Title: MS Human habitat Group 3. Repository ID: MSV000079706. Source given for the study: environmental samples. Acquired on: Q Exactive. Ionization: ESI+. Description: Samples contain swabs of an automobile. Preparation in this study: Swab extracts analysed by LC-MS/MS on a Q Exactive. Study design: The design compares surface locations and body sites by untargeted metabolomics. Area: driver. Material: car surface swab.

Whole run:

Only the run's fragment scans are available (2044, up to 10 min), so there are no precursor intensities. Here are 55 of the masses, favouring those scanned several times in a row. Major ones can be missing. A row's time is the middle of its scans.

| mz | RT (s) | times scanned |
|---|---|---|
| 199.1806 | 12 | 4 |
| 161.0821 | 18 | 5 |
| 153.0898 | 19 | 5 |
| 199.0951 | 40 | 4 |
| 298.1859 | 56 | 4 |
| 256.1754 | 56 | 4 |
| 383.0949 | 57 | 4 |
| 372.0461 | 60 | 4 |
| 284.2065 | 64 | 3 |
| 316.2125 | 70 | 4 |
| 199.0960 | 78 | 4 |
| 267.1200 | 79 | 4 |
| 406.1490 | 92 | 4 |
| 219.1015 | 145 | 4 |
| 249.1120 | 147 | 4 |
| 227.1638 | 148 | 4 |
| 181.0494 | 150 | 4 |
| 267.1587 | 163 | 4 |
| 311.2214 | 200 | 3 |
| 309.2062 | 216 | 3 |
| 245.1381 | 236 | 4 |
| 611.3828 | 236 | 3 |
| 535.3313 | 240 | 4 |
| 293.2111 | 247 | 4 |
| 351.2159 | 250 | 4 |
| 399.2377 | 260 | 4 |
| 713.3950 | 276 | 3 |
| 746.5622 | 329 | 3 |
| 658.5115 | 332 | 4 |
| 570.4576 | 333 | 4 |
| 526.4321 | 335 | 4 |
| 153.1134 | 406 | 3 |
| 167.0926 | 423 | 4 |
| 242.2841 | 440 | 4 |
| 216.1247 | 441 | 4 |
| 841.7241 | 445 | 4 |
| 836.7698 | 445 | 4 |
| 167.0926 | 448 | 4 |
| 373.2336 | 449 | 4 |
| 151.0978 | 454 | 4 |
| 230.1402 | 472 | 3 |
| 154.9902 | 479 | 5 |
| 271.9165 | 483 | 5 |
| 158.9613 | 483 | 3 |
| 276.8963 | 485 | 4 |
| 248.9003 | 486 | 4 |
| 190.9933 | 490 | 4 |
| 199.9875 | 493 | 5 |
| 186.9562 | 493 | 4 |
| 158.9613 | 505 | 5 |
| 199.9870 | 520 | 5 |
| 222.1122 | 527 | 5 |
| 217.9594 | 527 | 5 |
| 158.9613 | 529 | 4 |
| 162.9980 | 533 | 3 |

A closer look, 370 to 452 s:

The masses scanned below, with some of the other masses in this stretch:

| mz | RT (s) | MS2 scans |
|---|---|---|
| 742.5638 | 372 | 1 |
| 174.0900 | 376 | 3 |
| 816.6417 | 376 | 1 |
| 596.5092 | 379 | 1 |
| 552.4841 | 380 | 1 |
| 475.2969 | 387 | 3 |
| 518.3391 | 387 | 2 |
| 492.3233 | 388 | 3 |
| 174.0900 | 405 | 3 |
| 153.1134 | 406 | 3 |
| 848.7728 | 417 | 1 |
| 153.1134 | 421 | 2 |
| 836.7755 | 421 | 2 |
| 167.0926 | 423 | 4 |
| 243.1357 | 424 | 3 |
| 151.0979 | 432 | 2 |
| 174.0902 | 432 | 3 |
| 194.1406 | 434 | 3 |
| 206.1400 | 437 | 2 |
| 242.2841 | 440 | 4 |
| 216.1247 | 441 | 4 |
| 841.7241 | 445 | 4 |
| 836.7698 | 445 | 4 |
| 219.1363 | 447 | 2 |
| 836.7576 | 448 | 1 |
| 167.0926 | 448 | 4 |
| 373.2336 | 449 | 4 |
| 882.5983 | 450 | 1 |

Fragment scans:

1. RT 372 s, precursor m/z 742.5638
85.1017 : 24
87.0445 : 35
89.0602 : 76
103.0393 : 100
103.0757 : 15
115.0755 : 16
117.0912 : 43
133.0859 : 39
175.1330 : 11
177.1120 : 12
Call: Fragments: 117.0912 C6H13O2+, 115.0755 C6H11O2+, 103.0393 C4H7O3+, 89.0602 C4H9O2+, 87.0445 C4H7O2+, 85.1017 C6H13+. [M+NH4]+ of C38H76O12; a weak lead is CCCCCCCCCCCCCCCCCCOCCOCCOCCOCCOCCOCCOCCOCCOCCOCC(=O)O or something close to it. (p = 0.55) Class: Carboxylic acids and derivatives.

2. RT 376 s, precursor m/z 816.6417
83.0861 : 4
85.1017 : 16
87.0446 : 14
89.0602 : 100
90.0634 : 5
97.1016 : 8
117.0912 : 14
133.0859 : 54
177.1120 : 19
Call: Assigned ions: 177.1120 C8H17O4+, 89.0602 C4H9O2+. C42H90NO13+; most likely C42H86O13 as [M+NH4]+. No structure assigned. (p = 0.97) Class: Organooxygen compounds.

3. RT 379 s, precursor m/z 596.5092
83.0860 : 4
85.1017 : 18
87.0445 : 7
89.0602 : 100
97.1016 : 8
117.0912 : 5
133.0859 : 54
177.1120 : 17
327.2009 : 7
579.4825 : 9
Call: Fragment formulas: 579.4825 C32H67O8+, 85.1017 C6H13+. C32H70NO8+; most likely C32H66O8 as [M+NH4]+. No structure assigned. (p = 0.96). Class: Organooxygen compounds.
Structure candidates for C32H66O8 [M+NH4]+, most likely first: CCCCCCCCCCCCCCCCCCOCCOCCOCCOCCOCCOCCOCCO, p=0.51; none of these, p=0.49

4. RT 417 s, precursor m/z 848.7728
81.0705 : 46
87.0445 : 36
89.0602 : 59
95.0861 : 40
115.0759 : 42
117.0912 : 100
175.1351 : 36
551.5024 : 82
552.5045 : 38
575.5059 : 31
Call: Peaks explained: 551.5024 C35H67O4+, 117.0912 C6H13O2+, 115.0759 C6H11O2+, 81.0705 C6H9+. Best ion formula, uncertain: C53H102NO6+. (p = 0.78) Class: Glycerolipids.

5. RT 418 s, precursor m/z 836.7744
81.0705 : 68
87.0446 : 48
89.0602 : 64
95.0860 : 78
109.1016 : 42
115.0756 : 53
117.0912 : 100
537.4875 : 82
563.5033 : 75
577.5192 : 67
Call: Fragments: 577.5192 C37H69O4+, 563.5033 C36H67O4+, 537.4875 C34H65O4+, 117.0912 C6H13O2+, 95.0860 C7H11+, 81.0705 C6H9+. [M+NH4]+ of TG 49:1, C52H98O6 (rule-based lipid annotation). Sum composition; the individual chains are not resolved.

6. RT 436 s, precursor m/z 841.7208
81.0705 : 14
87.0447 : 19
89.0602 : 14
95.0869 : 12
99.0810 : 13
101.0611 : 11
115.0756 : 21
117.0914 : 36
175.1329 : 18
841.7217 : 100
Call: Low-mass fragments fit 117.0914 C6H13O2+, 115.0756 C6H11O2+, 89.0602 C4H9O2+, 87.0447 C4H7O2+, 81.0705 C6H9+.

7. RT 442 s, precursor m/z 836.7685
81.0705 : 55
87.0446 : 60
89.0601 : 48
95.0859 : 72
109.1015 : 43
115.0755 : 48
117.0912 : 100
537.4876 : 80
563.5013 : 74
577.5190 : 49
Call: Assigned ions: 563.5013 C36H67O4+, 537.4876 C34H65O4+, 117.0912 C6H13O2+, 95.0859 C7H11+. [M+NH4]+ of TG 49:1, C52H98O6 (rule-based lipid annotation).

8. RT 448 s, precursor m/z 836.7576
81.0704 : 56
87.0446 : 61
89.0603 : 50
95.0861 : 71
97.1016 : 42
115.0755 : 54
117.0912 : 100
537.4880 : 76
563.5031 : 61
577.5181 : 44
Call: Low-mass fragments fit 117.0912 C6H13O2+, 115.0755 C6H11O2+, 95.0861 C7H11+, 87.0446 C4H7O2+, 81.0704 C6H9+.

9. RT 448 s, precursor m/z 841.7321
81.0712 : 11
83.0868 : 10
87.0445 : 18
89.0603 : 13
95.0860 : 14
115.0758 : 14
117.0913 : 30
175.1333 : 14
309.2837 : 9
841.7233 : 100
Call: Appears at about the same time as scan 7, and together they fit one molecule, C52H98O6, as [M+NH4]+ there and [M+Na]+ here. Without that clue: Low-mass fragments fit 117.0913 C6H13O2+, 115.0758 C6H11O2+, 95.0860 C7H11+, 89.0603 C4H9O2+, 87.0445 C4H7O2+.

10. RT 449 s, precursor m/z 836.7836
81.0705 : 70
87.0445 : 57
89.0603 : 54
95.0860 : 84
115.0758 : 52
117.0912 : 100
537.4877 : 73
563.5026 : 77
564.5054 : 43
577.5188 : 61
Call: Low-mass fragments fit 117.0912 C6H13O2+, 95.0860 C7H11+, 89.0603 C4H9O2+, 87.0445 C4H7O2+, 81.0705 C6H9+.

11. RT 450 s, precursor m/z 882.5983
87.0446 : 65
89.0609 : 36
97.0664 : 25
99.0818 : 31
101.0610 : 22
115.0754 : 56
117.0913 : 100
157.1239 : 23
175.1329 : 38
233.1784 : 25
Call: Low-mass fragments fit 117.0913 C6H13O2+, 87.0446 C4H7O2+.

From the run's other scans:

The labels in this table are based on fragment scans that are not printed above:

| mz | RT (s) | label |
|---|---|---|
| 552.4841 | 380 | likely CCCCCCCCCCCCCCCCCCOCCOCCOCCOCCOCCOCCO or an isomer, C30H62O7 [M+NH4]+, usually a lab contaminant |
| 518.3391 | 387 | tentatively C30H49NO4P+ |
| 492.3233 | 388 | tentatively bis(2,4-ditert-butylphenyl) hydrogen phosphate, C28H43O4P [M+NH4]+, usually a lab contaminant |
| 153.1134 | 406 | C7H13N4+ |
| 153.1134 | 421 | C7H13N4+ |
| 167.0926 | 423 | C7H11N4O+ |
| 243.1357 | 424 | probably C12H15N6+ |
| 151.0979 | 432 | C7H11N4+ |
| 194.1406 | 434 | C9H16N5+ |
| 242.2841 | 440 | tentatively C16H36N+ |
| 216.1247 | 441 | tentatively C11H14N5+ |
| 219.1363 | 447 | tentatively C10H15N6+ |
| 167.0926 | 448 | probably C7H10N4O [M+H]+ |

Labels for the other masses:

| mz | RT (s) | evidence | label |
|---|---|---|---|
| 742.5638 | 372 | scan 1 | tentatively CCCCCCCCCCCCCCCCCCOCCOCCOCCOCCOCCOCCOCCOCCOCCOCC(=O)O or an isomer, C38H76O12 [M+NH4]+, usually a lab contaminant |
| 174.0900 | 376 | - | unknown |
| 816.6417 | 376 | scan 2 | probably C42H86O13 [M+NH4]+, in a PEG-type series, so probably a contaminant |
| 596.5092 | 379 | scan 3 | probably C32H66O8 [M+NH4]+, in a PEG-type series, so probably a contaminant |
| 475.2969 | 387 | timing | probably [M+H]+ of the molecule that gives 492.3233 (C28H43O4P), usually a lab contaminant |
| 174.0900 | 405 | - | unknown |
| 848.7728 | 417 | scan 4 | tentatively C53H102NO6+ |
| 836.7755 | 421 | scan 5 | TG 49:1, C52H98O6 [M+NH4]+ |
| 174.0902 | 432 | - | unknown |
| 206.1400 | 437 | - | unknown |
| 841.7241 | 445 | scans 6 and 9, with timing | probably [M+Na]+ of the molecule that gives 836.7698 (TG 49:1) |
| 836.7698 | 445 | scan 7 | TG 49:1, C52H98O6 [M+NH4]+ |
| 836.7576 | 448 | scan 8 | unknown |
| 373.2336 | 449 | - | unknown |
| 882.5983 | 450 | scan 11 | unknown |

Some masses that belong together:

- At 388 s, 2 masses probably come from one molecule, tentatively bis(2,4-ditert-butylphenyl) hydrogen phosphate (C28H43O4P), usually a lab contaminant: 492.3233 [M+NH4]+ and 475.2969 [M+H]+.
- At 445 s, 2 masses probably come from one molecule, TG 49:1 (C52H98O6): 836.7698 [M+NH4]+ and 841.7241 [M+Na]+.